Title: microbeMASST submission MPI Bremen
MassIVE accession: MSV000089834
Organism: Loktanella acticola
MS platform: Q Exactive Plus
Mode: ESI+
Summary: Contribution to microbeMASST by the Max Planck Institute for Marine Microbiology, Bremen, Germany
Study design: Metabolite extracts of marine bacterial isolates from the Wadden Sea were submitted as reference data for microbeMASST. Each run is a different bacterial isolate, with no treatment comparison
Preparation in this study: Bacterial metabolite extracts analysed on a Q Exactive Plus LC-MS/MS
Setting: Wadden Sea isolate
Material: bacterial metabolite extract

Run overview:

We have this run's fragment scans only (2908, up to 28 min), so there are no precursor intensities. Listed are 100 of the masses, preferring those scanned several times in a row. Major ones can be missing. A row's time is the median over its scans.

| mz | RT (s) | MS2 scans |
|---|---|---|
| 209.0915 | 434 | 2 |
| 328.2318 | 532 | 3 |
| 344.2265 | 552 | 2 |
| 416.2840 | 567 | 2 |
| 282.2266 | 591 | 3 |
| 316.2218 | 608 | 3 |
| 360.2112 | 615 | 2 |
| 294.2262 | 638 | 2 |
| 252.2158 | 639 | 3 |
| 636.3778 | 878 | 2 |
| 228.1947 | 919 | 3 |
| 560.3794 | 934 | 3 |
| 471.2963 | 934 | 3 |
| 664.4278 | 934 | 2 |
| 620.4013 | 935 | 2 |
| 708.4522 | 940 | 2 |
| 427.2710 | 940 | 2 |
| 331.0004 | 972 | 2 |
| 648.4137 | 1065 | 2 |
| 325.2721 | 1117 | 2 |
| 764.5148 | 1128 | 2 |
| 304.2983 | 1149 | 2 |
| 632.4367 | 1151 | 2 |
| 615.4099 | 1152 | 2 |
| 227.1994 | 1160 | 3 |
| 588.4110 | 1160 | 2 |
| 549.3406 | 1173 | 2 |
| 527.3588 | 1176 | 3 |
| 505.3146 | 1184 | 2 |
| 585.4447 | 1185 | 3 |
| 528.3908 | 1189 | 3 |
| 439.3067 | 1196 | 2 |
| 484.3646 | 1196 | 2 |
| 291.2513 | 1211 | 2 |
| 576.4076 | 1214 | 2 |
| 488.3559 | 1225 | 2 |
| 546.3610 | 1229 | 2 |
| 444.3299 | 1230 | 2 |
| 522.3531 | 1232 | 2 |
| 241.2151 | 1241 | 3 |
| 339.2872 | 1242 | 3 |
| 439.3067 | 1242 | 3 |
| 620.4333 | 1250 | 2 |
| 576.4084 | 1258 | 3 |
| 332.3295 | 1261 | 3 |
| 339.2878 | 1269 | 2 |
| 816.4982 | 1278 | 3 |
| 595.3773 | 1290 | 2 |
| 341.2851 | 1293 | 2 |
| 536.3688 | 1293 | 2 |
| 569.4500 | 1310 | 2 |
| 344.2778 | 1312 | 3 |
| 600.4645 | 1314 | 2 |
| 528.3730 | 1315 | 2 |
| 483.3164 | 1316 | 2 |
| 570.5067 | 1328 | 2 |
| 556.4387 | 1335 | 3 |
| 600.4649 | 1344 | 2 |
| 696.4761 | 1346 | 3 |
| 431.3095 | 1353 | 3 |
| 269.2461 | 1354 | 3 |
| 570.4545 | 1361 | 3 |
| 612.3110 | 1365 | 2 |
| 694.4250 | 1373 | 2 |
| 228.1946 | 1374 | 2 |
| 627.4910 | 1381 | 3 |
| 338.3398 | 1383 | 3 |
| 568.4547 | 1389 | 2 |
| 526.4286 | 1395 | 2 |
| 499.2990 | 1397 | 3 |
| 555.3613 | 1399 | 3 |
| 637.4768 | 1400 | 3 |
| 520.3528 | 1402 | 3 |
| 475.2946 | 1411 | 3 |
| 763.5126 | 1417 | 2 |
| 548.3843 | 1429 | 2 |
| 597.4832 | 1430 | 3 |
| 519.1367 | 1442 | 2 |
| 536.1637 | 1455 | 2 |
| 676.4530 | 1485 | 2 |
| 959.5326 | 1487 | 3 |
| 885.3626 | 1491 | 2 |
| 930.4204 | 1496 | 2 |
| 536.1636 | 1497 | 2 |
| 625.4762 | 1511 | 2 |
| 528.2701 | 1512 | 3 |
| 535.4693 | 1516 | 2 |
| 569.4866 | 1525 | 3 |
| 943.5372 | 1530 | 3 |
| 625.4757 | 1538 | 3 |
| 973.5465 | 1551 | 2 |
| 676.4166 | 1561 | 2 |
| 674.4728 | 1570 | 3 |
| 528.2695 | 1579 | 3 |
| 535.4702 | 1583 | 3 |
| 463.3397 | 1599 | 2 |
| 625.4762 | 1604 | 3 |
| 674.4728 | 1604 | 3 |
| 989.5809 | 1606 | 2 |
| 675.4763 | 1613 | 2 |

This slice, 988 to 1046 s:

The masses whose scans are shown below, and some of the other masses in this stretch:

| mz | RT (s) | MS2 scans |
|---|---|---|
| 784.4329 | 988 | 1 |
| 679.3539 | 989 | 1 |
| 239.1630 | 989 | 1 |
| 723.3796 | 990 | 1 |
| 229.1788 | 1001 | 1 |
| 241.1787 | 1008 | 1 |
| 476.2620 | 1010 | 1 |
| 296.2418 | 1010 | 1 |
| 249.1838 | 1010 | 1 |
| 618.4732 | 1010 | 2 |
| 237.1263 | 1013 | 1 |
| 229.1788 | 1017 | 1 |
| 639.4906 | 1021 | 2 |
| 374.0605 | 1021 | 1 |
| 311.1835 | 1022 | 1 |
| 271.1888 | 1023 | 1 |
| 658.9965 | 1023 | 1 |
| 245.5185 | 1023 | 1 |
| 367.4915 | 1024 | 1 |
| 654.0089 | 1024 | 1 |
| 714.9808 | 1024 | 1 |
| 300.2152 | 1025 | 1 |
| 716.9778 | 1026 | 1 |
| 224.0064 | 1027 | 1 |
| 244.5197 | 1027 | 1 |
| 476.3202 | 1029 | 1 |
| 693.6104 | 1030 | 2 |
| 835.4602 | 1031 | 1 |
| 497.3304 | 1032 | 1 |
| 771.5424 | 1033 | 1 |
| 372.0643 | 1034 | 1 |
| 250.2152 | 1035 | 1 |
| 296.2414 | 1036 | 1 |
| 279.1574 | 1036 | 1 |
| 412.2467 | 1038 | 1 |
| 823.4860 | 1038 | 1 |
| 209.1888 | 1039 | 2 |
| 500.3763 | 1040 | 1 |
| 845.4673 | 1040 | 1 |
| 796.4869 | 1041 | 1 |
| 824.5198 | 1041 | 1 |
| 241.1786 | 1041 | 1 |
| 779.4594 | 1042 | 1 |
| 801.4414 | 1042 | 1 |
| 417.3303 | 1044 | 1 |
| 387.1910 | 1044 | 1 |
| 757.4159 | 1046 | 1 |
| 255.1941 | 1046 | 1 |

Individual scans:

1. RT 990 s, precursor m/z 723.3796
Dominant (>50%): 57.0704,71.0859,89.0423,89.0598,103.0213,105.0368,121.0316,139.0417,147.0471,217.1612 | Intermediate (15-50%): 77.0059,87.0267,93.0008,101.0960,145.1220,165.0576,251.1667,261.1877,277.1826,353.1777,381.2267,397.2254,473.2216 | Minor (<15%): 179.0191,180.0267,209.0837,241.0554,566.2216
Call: By mass alone: 145.1220 C8H17O2+, 101.0960 C6H13O+, 89.0598 C4H9O2+, 71.0859 C5H11+. Often a marker: 89.0598 (polyethylene glycol unit); isomers are possible. Formula: undetermined. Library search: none.

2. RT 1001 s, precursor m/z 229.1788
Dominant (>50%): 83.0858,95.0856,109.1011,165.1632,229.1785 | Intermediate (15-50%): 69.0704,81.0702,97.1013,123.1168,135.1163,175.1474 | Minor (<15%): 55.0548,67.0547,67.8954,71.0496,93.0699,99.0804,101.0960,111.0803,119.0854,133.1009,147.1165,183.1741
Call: Composition C13H25O3+; not identified further. Class: Fatty Acyls.
Peak formulas, by exact mass:
- 55.0548 C4H7+
- 67.0547 C5H7+
- 69.0704 C5H9+
- 71.0496 C4H7O+
- 81.0702 C6H9+
- 83.0858 C6H11+
- 93.0699 C7H9+
- 95.0856 C7H11+
- 97.1013 C7H13+
- 99.0804 C6H11O+
- 101.0960 C6H13O+
- 109.1011 C8H13+
- 111.0803 C7H11O+
- 119.0854 C9H11+
- 123.1168 C9H15+
- 133.1009 C10H13+
- 135.1163 C10H15+
- 147.1165 C11H15+
- 165.1632 C12H21+ loss of CH2O2 + H2O
- 175.1474 C13H19+ loss of 3 H2O
- 183.1741 C12H23O+ loss of CH2O2
- 229.1785 precursor

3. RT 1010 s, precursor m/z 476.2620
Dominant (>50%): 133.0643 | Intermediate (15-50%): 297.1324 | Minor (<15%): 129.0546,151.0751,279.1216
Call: Best ion formula, uncertain: C26H38NO7+.
Peak formulas, by exact mass:
- 129.0546 C6H9O3+
- 133.0643 C9H9O+
- 151.0751 C9H11O2+
- 279.1216 C15H19O5+
- 297.1324 C15H21O6+

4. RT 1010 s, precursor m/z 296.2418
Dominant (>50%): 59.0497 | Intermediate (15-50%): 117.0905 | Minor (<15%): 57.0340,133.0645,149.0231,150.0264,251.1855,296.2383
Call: Best ion formula, uncertain: C14H34NO5+.
Peak formulas, by exact mass:
- 57.0340 C3H5O+
- 59.0497 C3H7O+
- 117.0905 C6H13O2+
- 251.1855 C12H27O5+ loss of C2H7N
Chance of each structure for C14H30O5 [M+NH4]+:
- CCOCC(C)OCC(C)OCC(C)OCC(C)O (27%)
- 2-[2-[2-(2-ethoxypropoxy)propoxy]propoxy]propan-1-ol, CCOC(C)COC(C)COC(C)COC(C)CO (8%)
- CCOCCCOCCCOCCCOCCCO (in silico) (3%)
- something else (62%)

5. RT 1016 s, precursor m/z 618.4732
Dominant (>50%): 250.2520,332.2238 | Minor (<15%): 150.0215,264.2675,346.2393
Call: Tentatively Flavocristamide A, CC(C)CCCCCCCCCC=CC(O)C(CS(=O)(=O)O)NC(=O)CC(O)CCCCCCCCCCCC(C)C or a related isomer (C34H67NO6S, [M+H]+). Class: Fatty Acyls.
Peak formulas, by exact mass:
- 150.0215 C4H8NO3S+
- 250.2520 C17H32N+
- 264.2675 C18H34N+
- 332.2238 C17H34NO3S+
- 346.2393 C18H36NO3S+
Chance of each structure for C34H67NO6S [M+H]+:
- Flavocristamide A, CC(C)CCCCCCCCCC=CC(O)C(CS(=O)(=O)O)NC(=O)CC(O)CCCCCCCCCCCC(C)C (32%)
- CCCCCCCCCCCCC=CC(O)C(CS(=O)(=O)O)NC(=O)C(O)CCCCCCCCCCCCCCC (5%)
- something else (63%)

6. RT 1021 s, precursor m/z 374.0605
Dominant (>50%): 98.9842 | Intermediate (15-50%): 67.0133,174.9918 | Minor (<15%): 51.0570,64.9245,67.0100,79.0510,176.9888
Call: Ranked ion formulas (unconfirmed): C12H18NNaO9P+, score 0.35. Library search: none.

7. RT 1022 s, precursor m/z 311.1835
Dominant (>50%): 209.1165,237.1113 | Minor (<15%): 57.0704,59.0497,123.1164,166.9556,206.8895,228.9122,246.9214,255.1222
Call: C17H27O5+; most likely C17H26O5 as [M+H]+. No structure assigned.
Peak formulas, by exact mass:
- 57.0704 C4H9+
- 59.0497 C3H7O+
- 123.1164 C9H15+
- 209.1165 C12H17O3+
- 237.1113 C13H17O4+ loss of C4H10O
- 255.1222 C13H19O5+ loss of C4H8

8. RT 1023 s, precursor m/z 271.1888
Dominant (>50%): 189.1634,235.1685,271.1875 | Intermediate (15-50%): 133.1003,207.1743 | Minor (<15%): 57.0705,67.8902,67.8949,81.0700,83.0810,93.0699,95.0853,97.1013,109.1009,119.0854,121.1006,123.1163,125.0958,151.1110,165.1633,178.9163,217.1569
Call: Mass differences fit 2 H2O to 235.1685, CH2O2 + H2O to 207.1743. Ranked ion formulas (unconfirmed): C15H27O4+, score 0.55. Top candidate: [M+H]+ of C15H26O4. Assuming C15H27O4+: assigned ions: 235.1685 C15H23O2+, 207.1743 C14H23O+, 189.1634 C14H21+, 165.1633 C12H21+, 151.1110 C10H15O+, 133.1003 C10H13+, 125.0958 C8H13O+, 123.1163 C9H15+, 121.1006 C9H13+, 119.0854 C9H11+, 109.1009 C8H13+, 97.1013 C7H13+, 95.0853 C7H11+, 93.0699 C7H9+, 81.0700 C6H9+, 57.0705 C4H9+. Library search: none. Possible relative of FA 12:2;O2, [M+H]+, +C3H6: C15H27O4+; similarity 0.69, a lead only.

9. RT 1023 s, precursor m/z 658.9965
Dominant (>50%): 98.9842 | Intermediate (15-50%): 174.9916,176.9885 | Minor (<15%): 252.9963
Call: Ranked ion formulas (unconfirmed): C15H21N2O23P2+, score 0.09. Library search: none.

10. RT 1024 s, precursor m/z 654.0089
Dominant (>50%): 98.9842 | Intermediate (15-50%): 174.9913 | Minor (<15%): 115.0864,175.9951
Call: Best ion formula, uncertain: C18H37Cl6O8P2+. What was isolated is the M+1 isotope of that ion.

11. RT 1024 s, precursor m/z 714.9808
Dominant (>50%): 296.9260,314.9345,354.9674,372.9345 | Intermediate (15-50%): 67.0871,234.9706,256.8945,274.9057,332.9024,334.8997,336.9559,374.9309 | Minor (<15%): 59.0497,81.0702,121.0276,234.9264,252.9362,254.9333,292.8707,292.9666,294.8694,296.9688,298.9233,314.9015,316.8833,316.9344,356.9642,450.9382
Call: By mass alone: 81.0702 C6H9+, 59.0497 C3H7O+. Formula: undetermined. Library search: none.

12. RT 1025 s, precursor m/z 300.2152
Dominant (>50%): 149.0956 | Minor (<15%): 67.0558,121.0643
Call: Ranked ion formulas (unconfirmed): C16H30NO4+, score 0.69. Assuming C16H30NO4+: fragment formulas: 149.0956 C10H13O+, 121.0643 C8H9O+. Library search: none.

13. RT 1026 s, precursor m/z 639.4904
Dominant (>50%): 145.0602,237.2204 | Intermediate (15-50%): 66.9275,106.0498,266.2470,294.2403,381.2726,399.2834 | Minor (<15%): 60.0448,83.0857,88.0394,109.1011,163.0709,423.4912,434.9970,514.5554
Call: C36H67N2O7+; most likely C36H66N2O7 as [M+H]+. No structure assigned. Class: Carboxylic acids and derivatives.
Peak formulas, by exact mass:
- 60.0448 C2H6NO+
- 83.0857 C6H11+
- 88.0394 C3H6NO2+
- 106.0498 C3H8NO3+
- 109.1011 C8H13+
- 145.0602 C5H9N2O3+
- 163.0709 C5H11N2O4+
- 237.2204 C16H29O+
- 266.2470 C17H32NO+
- 399.2834 C21H39N2O5+
- 423.4912 C30H63+

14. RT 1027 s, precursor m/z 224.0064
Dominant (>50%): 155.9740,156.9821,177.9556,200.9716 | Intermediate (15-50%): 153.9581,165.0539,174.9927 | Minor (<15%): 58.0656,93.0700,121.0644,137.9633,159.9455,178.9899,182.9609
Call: Likely inorganic or metal-containing ion.

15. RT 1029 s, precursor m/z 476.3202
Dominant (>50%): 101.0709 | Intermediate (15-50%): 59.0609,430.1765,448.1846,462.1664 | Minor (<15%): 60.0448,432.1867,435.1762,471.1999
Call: By mass alone: 101.0709 C4H9N2O+, 60.0448 C2H6NO+. Formula: undetermined. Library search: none.

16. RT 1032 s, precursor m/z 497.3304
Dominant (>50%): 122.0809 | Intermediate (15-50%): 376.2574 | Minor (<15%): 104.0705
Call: By mass alone: 122.0809 C4H12NO3+, 104.0705 C4H10NO2+. Formula: undetermined. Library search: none.

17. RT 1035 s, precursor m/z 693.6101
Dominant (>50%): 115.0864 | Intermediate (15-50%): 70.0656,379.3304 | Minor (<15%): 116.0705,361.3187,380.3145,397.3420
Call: C42H81N2O5+; most likely C42H80N2O5 as [M+H]+. No structure assigned. Class: Carboxylic acids and derivatives.
Peak formulas, by exact mass:
- 70.0656 C4H8N+
- 115.0864 C5H11N2O+
- 116.0705 C5H10NO2+
- 379.3304 C23H43N2O2+
- 380.3145 C23H42NO3+
- 397.3420 C23H45N2O3+
Chance of each structure for C42H80N2O5 [M+H]+:
- CCCCCCCCCCCCCCCC(CC(=O)NC(CCCN)C(=O)O)OC(=O)CCCCCCCCCC1CC1CCCCCC (24%)
- CCCCCCCCCC=CCCCCCCCC(=O)OC(CCCCCCCCC)CCCCCCCC(=O)NC(CCCN)C(=O)O (3%)
- CCCCCCCCC=CCCCCCCCCC(=O)OC(CCCCCCCCCCCCCCC)CC(=O)NC(CCCN)C(=O)O (in silico) (3%)
- something else (70%)

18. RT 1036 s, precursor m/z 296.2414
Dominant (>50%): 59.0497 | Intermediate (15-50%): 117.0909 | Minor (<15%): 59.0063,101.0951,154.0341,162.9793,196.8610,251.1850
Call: Best ion formula, uncertain: C14H34NO5+.
Peak formulas, by exact mass:
- 59.0497 C3H7O+
- 101.0951 C6H13O+
- 117.0909 C6H13O2+
- 251.1850 C12H27O5+ loss of C2H7N
Chance of each structure for C14H30O5 [M+NH4]+:
- CCOCC(C)OCC(C)OCC(C)OCC(C)O (27%)
- 2-[2-[2-(2-ethoxypropoxy)propoxy]propoxy]propan-1-ol, CCOC(C)COC(C)COC(C)COC(C)CO (8%)
- CCOCCCOCCCOCCCOCCCO (in silico) (3%)
- something else (62%)

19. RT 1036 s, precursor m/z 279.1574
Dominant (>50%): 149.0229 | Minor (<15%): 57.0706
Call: [M+H]+ of C16H22O4; probably Dibutyl phthalate, CCCCOC(=O)c1ccccc1C(=O)OCCCC or a near isomer.
Peak formulas, by exact mass:
- 57.0706 C4H9+
- 149.0229 C8H5O3+

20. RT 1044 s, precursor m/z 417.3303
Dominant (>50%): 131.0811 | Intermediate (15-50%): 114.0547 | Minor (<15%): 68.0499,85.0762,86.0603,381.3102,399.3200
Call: C22H45N2O5+; most likely C22H44N2O5 as [M+H]+. No structure assigned. Class: Carboxylic acids and derivatives.
Peak formulas, by exact mass:
- 68.0499 C4H6N+
- 85.0762 C4H9N2+
- 86.0603 C4H8NO+
- 114.0547 C5H8NO2+
- 131.0811 C5H11N2O2+
- 381.3102 C22H41N2O3+ loss of 2 H2O
- 399.3200 C22H43N2O4+ loss of H2O

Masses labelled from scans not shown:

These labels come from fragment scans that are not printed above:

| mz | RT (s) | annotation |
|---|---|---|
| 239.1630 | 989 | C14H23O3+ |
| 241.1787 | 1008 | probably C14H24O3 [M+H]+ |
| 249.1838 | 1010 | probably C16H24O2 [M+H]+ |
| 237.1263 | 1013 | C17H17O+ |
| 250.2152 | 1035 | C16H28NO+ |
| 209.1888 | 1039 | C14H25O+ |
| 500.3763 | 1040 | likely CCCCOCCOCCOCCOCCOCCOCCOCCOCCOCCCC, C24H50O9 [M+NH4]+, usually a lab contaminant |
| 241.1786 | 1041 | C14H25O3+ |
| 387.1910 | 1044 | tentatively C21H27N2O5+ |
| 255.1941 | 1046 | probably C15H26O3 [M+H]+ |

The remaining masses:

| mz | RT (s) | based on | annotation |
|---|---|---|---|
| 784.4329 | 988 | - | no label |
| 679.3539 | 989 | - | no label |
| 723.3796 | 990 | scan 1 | no label |
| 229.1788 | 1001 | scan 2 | C13H25O3+ |
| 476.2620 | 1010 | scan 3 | tentatively C26H38NO7+ |
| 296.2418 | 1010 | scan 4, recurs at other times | tentatively C14H34NO5+ (perhaps background, or a peak's tail) |
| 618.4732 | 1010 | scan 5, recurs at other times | tentatively Flavocristamide A or an isomer, C34H67NO6S [M+H]+ (perhaps background, or a peak's tail) |
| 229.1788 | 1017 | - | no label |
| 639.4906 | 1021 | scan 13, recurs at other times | probably C36H66N2O7 [M+H]+ (perhaps background, or a peak's tail) |
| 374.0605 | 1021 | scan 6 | no label |
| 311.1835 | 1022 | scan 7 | probably C17H26O5 [M+H]+ |
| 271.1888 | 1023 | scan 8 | no label |
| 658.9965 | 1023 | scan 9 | no label |
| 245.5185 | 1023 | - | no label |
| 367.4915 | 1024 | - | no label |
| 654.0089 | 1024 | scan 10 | perhaps an isotope peak of C18H37Cl6O8P2+ |
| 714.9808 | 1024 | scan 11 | no label |
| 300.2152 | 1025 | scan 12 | no label |
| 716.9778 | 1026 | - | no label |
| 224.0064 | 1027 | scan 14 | probably an inorganic or metal-containing ion |
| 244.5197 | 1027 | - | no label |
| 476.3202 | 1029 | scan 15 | no label |
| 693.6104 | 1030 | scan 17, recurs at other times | probably C42H80N2O5 [M+H]+ (perhaps background, or a peak's tail) |
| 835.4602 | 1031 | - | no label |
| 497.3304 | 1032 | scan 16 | no label |
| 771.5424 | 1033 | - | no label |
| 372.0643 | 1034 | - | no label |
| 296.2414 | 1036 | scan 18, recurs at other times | tentatively C14H34NO5+ (perhaps background, or a peak's tail) |
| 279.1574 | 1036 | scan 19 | likely Dibutyl phthalate or an isomer, C16H22O4 [M+H]+, usually a lab contaminant |
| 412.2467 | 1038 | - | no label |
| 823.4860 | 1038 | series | probably a PEG-type polymer or detergent, one of a series with steps of C2H4O |
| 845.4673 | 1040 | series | probably a PEG-type polymer or detergent, one of a series with steps of C2H4O |
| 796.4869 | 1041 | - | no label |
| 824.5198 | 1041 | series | probably a PEG-type polymer or detergent, one of a series with steps of C2H4O |
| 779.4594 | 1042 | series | probably a PEG-type polymer or detergent, one of a series with steps of C2H4O |
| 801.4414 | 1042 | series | probably a PEG-type polymer or detergent, one of a series with steps of C2H4O |
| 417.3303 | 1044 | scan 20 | probably C22H44N2O5 [M+H]+ |
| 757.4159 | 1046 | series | probably a PEG-type polymer or detergent, one of a series with steps of C2H4O |